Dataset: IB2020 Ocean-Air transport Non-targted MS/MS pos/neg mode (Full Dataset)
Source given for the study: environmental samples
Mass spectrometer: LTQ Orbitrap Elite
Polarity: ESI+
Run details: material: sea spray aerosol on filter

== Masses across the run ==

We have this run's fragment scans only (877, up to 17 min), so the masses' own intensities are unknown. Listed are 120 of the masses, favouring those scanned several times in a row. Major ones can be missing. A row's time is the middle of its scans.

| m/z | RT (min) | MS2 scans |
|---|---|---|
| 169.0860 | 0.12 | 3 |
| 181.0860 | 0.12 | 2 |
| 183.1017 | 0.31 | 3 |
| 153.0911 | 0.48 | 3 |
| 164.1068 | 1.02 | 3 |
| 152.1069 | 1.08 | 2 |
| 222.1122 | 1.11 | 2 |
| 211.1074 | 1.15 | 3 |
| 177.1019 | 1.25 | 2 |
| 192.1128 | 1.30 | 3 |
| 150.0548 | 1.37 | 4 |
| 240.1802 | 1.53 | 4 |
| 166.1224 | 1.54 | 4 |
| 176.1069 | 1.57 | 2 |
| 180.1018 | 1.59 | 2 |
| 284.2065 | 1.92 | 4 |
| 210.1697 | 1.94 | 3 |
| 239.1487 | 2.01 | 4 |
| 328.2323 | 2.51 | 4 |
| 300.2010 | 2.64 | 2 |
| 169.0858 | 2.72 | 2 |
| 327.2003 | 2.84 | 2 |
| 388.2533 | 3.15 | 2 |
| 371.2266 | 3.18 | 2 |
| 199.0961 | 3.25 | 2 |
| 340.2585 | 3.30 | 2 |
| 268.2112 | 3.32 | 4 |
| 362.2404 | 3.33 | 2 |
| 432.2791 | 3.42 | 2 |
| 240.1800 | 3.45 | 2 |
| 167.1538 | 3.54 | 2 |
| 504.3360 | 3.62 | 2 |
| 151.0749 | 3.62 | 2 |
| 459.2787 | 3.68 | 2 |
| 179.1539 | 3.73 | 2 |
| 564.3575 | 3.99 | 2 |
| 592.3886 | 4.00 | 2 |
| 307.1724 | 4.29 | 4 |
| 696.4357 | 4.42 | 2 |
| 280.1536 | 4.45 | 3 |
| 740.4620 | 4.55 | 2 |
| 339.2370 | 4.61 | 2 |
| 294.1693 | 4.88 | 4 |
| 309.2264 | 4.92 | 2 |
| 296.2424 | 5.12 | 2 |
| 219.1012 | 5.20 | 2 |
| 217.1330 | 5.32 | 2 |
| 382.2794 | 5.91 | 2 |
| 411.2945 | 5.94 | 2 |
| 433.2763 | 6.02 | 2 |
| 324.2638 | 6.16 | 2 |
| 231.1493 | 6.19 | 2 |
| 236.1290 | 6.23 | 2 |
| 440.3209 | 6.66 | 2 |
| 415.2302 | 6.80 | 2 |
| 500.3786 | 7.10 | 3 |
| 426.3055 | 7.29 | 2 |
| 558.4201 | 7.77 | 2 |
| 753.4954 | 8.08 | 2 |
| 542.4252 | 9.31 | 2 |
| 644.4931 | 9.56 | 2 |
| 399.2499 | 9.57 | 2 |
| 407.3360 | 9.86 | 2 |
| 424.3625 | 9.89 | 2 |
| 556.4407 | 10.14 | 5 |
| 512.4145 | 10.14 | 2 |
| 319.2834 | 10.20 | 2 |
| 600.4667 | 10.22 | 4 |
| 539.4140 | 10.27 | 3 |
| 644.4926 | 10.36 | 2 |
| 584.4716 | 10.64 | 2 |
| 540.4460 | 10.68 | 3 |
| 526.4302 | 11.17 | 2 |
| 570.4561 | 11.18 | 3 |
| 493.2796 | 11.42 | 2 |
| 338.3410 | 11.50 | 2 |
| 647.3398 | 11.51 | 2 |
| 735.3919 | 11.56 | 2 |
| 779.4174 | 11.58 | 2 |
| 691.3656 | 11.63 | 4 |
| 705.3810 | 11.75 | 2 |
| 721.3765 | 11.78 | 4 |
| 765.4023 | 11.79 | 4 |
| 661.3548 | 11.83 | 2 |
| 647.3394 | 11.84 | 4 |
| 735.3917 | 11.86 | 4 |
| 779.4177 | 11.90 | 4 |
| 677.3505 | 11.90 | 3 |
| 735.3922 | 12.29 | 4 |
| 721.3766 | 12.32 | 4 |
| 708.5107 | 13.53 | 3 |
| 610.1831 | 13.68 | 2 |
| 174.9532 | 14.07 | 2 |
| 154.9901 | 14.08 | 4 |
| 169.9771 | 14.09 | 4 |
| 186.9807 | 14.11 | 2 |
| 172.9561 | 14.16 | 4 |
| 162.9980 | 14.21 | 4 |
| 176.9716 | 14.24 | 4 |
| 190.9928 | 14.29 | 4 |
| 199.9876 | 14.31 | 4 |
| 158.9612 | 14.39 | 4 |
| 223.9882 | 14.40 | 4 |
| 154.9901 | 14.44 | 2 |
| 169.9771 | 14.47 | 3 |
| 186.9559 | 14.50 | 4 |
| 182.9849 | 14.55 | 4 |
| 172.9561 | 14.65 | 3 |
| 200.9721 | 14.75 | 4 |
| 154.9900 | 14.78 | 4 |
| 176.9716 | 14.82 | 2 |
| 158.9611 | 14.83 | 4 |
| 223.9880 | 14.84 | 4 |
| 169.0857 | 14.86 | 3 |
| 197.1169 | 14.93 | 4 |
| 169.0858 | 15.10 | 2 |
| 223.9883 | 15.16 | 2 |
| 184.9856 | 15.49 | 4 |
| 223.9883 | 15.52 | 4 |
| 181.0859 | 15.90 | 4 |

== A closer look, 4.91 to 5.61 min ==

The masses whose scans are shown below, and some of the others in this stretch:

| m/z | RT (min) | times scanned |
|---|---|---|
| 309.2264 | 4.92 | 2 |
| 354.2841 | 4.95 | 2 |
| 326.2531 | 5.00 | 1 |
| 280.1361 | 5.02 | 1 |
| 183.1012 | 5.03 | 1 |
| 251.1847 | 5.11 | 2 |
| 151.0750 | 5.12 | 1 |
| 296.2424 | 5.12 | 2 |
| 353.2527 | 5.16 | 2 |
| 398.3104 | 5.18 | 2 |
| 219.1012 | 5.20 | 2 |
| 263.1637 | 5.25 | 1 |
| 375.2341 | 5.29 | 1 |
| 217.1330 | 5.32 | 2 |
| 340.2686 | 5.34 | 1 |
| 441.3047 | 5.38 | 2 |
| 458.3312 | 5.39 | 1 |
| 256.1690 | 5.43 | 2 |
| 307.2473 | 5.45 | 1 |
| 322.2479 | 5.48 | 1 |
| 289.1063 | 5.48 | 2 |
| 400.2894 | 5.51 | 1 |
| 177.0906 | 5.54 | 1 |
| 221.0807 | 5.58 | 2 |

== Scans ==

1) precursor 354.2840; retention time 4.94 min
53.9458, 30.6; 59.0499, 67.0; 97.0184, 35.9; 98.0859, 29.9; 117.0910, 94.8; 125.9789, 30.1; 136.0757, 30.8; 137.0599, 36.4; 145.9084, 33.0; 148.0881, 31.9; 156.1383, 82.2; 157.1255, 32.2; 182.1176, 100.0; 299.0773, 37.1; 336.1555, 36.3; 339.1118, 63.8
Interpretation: The ion is C17H40NO6+. A better scan would help confirm this. Estimated probability 0.93.
Assigned peaks: 182.1176 C10H16NO2+; 156.1383 C9H18NO+; 148.0881 C10H12O+•; 137.0599 C8H9O2+; 117.0910 C6H13O2+; 59.0499 C3H7O+

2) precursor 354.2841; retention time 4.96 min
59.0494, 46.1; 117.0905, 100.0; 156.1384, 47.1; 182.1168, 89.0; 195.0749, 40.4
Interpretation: The ion is C17H40NO6+. A better scan would help confirm this. Estimated probability 0.93.
Assigned peaks: 182.1168 C10H16NO2+; 156.1384 C9H18NO+; 117.0905 C6H13O2+; 59.0494 C3H7O+

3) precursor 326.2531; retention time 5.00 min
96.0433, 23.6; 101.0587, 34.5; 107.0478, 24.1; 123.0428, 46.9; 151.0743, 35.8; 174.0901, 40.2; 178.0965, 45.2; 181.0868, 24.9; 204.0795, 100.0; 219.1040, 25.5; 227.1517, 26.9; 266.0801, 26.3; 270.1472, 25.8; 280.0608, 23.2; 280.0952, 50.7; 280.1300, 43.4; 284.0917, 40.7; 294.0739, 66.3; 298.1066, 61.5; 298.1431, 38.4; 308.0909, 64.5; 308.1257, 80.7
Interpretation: Tentative composition C15H36NO6+. This ion alone may not settle the call.

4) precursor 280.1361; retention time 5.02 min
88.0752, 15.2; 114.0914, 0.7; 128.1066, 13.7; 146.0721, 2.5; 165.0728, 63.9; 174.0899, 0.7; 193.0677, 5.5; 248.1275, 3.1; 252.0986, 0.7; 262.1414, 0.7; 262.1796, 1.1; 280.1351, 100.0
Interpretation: Putatively 2-Methyl-4'-(methylthio)-2-morpholinopropiophenone (C15H21NO2S, [M+H]+): CSc1ccc(C(=O)C(C)(C)N2CCOCC2)cc1.
Assigned peaks: 280.1351 precursor; 193.0677 C11H13OS+ (*C(C)(C)C(=O)c1ccc(SC)cc1); 165.0728 C10H13S+; 128.1066 C7H14NO+ (*C(C)(C)N1CCOCC1); 114.0914 C6H12NO+; 88.0752 C4H10NO+ (*N1CCOCC1)

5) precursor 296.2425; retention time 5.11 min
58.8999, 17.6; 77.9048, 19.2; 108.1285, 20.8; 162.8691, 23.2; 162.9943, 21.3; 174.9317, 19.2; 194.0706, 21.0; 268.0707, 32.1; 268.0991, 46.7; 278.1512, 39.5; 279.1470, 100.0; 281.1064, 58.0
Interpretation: The ion is C14H34NO5+. A better scan would help confirm this.

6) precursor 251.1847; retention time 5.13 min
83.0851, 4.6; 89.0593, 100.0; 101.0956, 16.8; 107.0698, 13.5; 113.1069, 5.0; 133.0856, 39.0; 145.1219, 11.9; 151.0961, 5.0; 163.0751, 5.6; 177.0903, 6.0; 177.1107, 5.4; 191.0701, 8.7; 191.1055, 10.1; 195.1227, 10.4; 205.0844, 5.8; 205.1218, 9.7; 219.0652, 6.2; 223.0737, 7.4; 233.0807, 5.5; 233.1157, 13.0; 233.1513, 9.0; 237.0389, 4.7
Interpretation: Tentatively Tetraethyleneglycol monobutyl ether, CCCCOCCOCCOCCOCCO (C12H26O5, [M+H]+). Estimated probability 0.68. Likely class: Organooxygen compounds.
Assigned peaks: 195.1227 C8H19O5+; 177.1107 C8H17O4+; 151.0961 C6H15O4+; 145.1219 C8H17O2+; 133.0856 C6H13O3+; 107.0698 C4H11O3+; 101.0956 C6H13O+; 89.0593 C4H9O2+; 83.0851 C6H11+
Possible structures for C12H26O5 [M+H]+ (probability): Tetraethyleneglycol monobutyl ether, CCCCOCCOCCOCCOCCO, p=0.68; none of these, p=0.32

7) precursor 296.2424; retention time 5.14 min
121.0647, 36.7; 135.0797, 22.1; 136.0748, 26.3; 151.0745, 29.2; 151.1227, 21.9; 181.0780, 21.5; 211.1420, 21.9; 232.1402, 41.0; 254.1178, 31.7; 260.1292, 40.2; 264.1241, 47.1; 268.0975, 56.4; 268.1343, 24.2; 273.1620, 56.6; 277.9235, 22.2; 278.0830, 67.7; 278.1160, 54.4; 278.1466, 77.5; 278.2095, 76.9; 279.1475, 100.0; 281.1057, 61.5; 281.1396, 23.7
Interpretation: The ion is C14H34NO5+. A better scan would help confirm this.

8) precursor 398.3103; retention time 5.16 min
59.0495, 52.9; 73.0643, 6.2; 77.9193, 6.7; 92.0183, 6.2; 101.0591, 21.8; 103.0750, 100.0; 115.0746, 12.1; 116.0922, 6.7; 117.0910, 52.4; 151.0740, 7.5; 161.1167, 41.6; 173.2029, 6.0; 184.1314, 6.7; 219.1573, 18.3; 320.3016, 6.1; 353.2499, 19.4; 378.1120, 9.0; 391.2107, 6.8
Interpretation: C19H44NO7+; most likely C19H40O7 as [M+NH4]+. No structure assigned. Estimated probability 0.79. Likely class: Organooxygen compounds.
Assigned peaks: 161.1167 C8H17O3+; 151.0740 C9H11O2+; 117.0910 C6H13O2+; 115.0746 C6H11O2+; 103.0750 C5H11O2+; 101.0591 C5H9O2+; 73.0643 C4H9O+; 59.0495 C3H7O+

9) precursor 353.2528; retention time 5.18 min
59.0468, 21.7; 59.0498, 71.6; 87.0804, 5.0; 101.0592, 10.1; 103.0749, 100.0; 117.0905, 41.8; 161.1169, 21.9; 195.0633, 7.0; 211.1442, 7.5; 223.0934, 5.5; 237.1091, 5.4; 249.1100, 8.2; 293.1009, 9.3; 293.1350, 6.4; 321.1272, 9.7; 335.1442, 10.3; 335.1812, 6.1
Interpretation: C17H37O7+; most likely C17H36O7 as [M+H]+. No structure assigned. Estimated probability 0.99. Likely class: Organooxygen compounds.
Assigned peaks: 161.1169 C8H17O3+; 117.0905 C6H13O2+; 103.0749 C5H11O2+; 101.0592 C5H9O2+; 87.0804 C5H11O+; 59.0498 C3H7O+
Possible structures for C17H36O7 [M+H]+ (probability): CC(O)COC(C)COC(C)COC(C)COC(C)COC(C)O, p=0.09; CC(O)COC(C)COC(C)COC(C)COC(C)COCCO (in silico), p=0.03; none of these, p=0.88

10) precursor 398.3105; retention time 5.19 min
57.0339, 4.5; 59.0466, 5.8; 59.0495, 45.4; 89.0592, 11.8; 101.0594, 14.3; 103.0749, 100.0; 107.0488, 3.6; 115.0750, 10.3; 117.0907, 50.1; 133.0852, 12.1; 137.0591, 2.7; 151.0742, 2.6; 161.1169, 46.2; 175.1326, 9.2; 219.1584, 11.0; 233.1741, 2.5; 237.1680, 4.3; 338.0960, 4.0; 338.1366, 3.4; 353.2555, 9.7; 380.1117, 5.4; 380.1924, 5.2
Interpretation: C19H44NO7+; most likely C19H40O7 as [M+NH4]+. No structure assigned. Estimated probability 0.83. Likely class: Organooxygen compounds.
Assigned peaks: 237.1680 C11H25O5+; 175.1326 C9H19O3+; 161.1169 C8H17O3+; 133.0852 C6H13O3+; 117.0907 C6H13O2+; 115.0750 C6H11O2+; 103.0749 C5H11O2+; 101.0594 C5H9O2+; 89.0592 C4H9O2+; 59.0495 C3H7O+; 57.0339 C3H5O+

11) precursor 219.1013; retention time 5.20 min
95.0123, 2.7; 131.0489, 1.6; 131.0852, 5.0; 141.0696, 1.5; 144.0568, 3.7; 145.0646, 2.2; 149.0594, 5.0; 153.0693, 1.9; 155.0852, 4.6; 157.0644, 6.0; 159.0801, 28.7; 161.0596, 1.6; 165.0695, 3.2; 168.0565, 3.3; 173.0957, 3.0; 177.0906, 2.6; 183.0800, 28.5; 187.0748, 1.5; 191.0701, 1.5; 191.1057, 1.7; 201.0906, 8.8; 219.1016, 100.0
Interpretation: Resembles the [M+H-H2O]+ spectrum of 8-hydroxy-3-(4-oxopentyl)-3,4-dihydroisochromen-1-one (CC(=O)CCCC1Cc2cccc(O)c2C(=O)O1, m/z 231.1016); the precursor differs by -C. That gives C13H15O3+. Treat the relationship as a lead only.
Assigned peaks: 219.1016 precursor; 201.0906 C13H13O2+; 183.0800 C13H11O+; 177.0906 C11H13O2+; 173.0957 C12H13O+; 165.0695 C13H9+; 161.0596 C10H9O2+; 159.0801 C11H11O+; 157.0644 C11H9O+; 155.0852 C12H11+; 153.0693 C12H9+; 149.0594 C9H9O2+; 145.0646 C10H9O+; 144.0568 C10H8O+•; 131.0852 C10H11+; 131.0489 C9H7O+

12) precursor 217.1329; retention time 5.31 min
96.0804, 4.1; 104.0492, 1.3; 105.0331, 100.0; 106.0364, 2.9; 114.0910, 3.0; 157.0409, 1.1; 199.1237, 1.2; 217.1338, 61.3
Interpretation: C13H17N2O+; most likely C13H16N2O as [M+H]+. No structure assigned. Estimated probability 0.88. Likely class: Benzene and substituted derivatives.
Assigned peaks: 217.1338 precursor; 105.0331 C7H5O+; 96.0804 C6H10N+
Possible structures for C13H16N2O [M+H]+ (probability): N-(3,4,5,6-tetrahydro-2H-azepin-7-yl)benzamide, O=C(NC1=NCCCCC1)c1ccccc1, p=0.19; N-(1-methylpiperidin-2-ylidene)benzamide, CN1CCCCC1=NC(=O)c1ccccc1, p=0.04; none of these, p=0.77

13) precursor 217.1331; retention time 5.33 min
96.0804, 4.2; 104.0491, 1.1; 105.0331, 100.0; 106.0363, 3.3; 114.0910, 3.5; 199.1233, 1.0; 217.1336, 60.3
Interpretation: C13H17N2O+; most likely C13H16N2O as [M+H]+. No structure assigned. Estimated probability 0.88. Likely class: Benzene and substituted derivatives.
Assigned peaks: 217.1336 precursor; 105.0331 C7H5O+; 96.0804 C6H10N+
Possible structures for C13H16N2O [M+H]+ (probability): N-(3,4,5,6-tetrahydro-2H-azepin-7-yl)benzamide, O=C(NC1=NCCCCC1)c1ccccc1, p=0.19; N-(1-methylpiperidin-2-ylidene)benzamide, CN1CCCCC1=NC(=O)c1ccccc1, p=0.04; none of these, p=0.77

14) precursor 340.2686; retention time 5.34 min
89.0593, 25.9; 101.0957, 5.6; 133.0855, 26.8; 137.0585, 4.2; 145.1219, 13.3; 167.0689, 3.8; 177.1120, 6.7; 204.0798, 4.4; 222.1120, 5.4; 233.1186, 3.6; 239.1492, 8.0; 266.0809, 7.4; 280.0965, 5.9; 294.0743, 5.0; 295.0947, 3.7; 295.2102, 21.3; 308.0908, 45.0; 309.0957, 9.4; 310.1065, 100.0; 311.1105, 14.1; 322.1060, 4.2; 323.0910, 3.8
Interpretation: The ion is C16H38NO6+. A better scan would help confirm this.

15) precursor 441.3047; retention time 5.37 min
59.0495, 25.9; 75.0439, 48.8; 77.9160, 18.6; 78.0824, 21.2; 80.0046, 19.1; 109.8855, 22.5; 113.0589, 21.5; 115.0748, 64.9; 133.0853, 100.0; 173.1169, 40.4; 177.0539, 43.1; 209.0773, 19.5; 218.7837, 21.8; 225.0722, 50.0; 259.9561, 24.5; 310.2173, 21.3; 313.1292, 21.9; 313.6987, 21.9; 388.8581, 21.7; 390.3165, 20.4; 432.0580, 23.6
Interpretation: Tentative composition C21H45O9+. Estimated probability 0.77.
Assigned peaks: 177.0539 C10H9O3+; 173.1169 C9H17O3+; 133.0853 C6H13O3+; 115.0748 C6H11O2+; 113.0589 C6H9O2+; 75.0439 C3H7O2+; 59.0495 C3H7O+
Possible structures for C21H44O9 [M+H]+ (probability): CC(O)COC(CO)COC(C)COC(C)COC(C)COC(C)COC(C)CO (in silico), p=0.17; none of these, p=0.83

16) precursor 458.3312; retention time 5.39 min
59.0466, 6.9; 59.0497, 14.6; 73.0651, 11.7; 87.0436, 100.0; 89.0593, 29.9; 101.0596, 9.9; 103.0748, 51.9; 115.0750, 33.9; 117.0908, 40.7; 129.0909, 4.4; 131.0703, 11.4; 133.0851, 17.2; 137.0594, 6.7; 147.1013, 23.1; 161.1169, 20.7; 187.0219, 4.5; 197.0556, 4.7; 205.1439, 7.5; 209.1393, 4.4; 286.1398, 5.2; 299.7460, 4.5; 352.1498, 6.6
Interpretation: C21H48NO9+; most likely C21H44O9 as [M+NH4]+. No structure assigned. Estimated probability 0.77. Likely class: Organooxygen compounds.
Assigned peaks: 161.1169 C8H17O3+; 147.1013 C7H15O3+; 137.0594 C8H9O2+; 133.0851 C6H13O3+; 131.0703 C6H11O3+; 129.0909 C7H13O2+; 117.0908 C6H13O2+; 115.0750 C6H11O2+; 103.0748 C5H11O2+; 101.0596 C5H9O2+; 89.0593 C4H9O2+; 87.0436 C4H7O2+; 73.0651 C4H9O+; 59.0497 C3H7O+

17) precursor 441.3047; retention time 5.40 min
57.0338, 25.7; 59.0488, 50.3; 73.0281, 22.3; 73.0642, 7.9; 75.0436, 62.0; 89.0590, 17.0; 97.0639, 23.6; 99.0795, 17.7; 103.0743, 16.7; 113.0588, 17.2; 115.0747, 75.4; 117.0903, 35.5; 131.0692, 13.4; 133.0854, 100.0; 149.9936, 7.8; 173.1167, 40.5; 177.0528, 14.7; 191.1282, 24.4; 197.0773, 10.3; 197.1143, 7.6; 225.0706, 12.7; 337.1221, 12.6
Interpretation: Appears at about the same time as scan 16, and the two masses fit one molecule, C21H44O9, as [M+NH4]+ there and [M+H]+ here. That would make the ion C21H45O9+.
Assigned peaks: 173.1167 C9H17O3+; 133.0854 C6H13O3+; 131.0692 C6H11O3+; 117.0903 C6H13O2+; 115.0747 C6H11O2+; 113.0588 C6H9O2+; 103.0743 C5H11O2+; 99.0795 C6H11O+; 97.0639 C6H9O+; 89.0590 C4H9O2+; 75.0436 C3H7O2+; 73.0642 C4H9O+; 73.0281 C3H5O2+; 59.0488 C3H7O+; 57.0338 C3H5O+
Possible structures for C21H44O9 [M+H]+ (probability): CC(O)COC(C)COCC(COCC(C)OCC(C)O)OCC(C)OCC(C)O, p=0.13; CC(CO)OCC(C)OCC(C)OCC(C)OCC(C)OCC(C)OCC(O)CO, p=0.12; CC(O)COC(CO)COC(C)COC(C)COC(C)COC(C)COC(C)CO (in silico), p=0.05; CC(O)COC(C)COC(C)COC(C)COC(C)COC(C)COCC(O)CO, p=0.04; none of these, p=0.66

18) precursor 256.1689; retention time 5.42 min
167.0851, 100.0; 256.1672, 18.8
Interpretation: The ion is C17H22NO+. Estimated probability 0.97. Likely class: Benzene and substituted derivatives. A better scan would help confirm this.
Assigned peaks: 256.1672 precursor; 167.0851 C13H11+

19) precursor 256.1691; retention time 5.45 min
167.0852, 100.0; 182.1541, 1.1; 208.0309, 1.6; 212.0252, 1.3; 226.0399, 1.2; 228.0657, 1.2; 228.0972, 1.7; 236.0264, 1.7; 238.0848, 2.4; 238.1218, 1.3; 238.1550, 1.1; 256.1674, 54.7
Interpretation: The ion is C17H22NO+. Estimated probability 0.99. Likely class: Benzene and substituted derivatives.
Assigned peaks: 256.1674 precursor; 167.0852 C13H11+

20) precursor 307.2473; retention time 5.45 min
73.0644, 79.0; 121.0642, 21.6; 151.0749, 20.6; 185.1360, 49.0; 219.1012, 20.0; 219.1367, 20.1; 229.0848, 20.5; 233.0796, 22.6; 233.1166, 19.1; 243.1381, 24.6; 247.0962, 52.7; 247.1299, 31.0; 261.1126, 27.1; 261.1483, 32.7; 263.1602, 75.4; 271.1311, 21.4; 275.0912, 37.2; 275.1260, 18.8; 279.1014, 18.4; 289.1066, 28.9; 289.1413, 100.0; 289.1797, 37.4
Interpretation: Tentative composition C16H35O5+. This spectrum alone may not be enough to confirm it.

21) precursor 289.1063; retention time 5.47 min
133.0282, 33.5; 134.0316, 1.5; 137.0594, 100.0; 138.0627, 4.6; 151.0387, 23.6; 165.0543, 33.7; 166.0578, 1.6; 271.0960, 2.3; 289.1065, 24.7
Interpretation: The ion is C16H17O5+. Estimated probability 1.00. Likely class: Stilbenes.
Assigned peaks: 289.1065 precursor; 165.0543 C9H9O3+; 151.0387 C8H7O3+; 137.0594 C8H9O2+; 133.0282 C8H5O2+

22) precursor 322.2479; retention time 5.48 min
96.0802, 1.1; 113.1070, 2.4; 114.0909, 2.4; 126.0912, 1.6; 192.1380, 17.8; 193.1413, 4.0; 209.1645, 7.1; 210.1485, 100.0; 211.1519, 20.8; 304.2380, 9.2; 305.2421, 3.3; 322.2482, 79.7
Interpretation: C18H32N3O2+; most likely C18H31N3O2 as [M+H]+. No structure assigned. Estimated probability 0.75.
Assigned peaks: 322.2482 precursor; 304.2380 C18H30N3O+; 210.1485 C12H20NO2+; 209.1645 C12H21N2O+; 192.1380 C12H18NO+

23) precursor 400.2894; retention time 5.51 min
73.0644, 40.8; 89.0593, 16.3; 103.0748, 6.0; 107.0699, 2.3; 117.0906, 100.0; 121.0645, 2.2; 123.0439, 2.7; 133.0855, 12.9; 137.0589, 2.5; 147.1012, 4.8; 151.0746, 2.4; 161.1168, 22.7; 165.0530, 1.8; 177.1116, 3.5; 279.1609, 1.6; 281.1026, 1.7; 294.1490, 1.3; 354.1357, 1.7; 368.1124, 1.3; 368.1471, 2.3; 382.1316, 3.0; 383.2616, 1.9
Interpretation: C18H42NO8+; most likely C18H38O8 as [M+NH4]+. No structure assigned. Estimated probability 0.94. Likely class: Organooxygen compounds.
Assigned peaks: 161.1168 C8H17O3+; 147.1012 C7H15O3+; 133.0855 C6H13O3+; 117.0906 C6H13O2+; 103.0748 C5H11O2+; 89.0593 C4H9O2+; 73.0644 C4H9O+

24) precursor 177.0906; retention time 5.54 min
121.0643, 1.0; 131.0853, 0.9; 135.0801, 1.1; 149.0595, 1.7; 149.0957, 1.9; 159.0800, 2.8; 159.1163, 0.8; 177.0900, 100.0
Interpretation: The ion is C11H13O2+. Estimated probability 1.00.
Assigned peaks: 177.0900 precursor; 159.0800 C11H11O+; 149.0957 C10H13O+; 149.0595 C9H9O2+; 135.0801 C9H11O+; 131.0853 C10H11+; 121.0643 C8H9O+

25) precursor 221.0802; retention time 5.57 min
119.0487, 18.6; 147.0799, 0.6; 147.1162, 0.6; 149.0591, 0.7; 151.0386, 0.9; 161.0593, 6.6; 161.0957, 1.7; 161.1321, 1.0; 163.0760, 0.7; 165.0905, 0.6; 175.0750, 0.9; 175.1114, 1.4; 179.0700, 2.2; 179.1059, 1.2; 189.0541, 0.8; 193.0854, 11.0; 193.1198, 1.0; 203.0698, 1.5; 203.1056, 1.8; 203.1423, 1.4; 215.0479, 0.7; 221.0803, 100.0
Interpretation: The ion is C12H13O4+. Estimated probability 1.00.
Assigned peaks: 221.0803 precursor; 203.0698 C12H11O3+; 193.0854 C11H13O3+; 189.0541 C11H9O3+; 179.0700 C10H11O3+; 175.0750 C11H11O2+; 161.0593 C10H9O2+; 151.0386 C8H7O3+; 119.0487 C8H7O+

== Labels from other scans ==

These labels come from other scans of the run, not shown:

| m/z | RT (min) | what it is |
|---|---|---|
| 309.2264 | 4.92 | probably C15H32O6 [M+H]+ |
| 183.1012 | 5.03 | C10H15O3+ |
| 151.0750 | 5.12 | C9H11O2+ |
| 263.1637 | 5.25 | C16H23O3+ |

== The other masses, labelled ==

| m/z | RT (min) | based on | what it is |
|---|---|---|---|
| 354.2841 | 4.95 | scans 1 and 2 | probably C17H40NO6+ |
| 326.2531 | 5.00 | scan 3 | tentatively C15H36NO6+ |
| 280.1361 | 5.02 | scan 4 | putatively 2-Methyl-4'-(methylthio)-2-morpholinopropiophenone, C15H21NO2S [M+H]+, usually a lab contaminant |
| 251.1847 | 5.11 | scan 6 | tentatively Tetraethyleneglycol monobutyl ether, C12H26O5 [M+H]+, usually a lab contaminant |
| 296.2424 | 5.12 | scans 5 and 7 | probably C14H34NO5+ |
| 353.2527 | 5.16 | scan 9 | probably C17H36O7 [M+H]+ |
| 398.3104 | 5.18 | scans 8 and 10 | probably C19H40O7 [M+NH4]+ |
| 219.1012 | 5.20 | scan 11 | C13H15O3+ |
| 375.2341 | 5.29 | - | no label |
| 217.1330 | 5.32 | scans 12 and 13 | probably C13H16N2O [M+H]+ |
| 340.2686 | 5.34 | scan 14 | probably C16H38NO6+ |
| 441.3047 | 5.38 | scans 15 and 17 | probably C21H44O9 [M+H]+ |
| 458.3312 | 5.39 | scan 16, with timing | probably [M+NH4]+ of the molecule that gives 441.3047 (C21H44O9) |
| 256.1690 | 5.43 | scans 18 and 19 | probably C17H22NO+ |
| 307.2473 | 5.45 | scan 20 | tentatively C16H35O5+ |
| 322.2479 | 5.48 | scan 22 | probably C18H31N3O2 [M+H]+ |
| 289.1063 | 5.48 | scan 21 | C16H17O5+ |
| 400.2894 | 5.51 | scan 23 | probably C18H38O8 [M+NH4]+ |
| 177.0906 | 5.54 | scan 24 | C11H13O2+ |
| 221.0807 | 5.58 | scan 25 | C12H13O4+ |

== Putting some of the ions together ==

- At 5.38 min, 2 masses probably come from one molecule, C21H44O9: 441.3047 [M+H]+ and 458.3312 [M+NH4]+.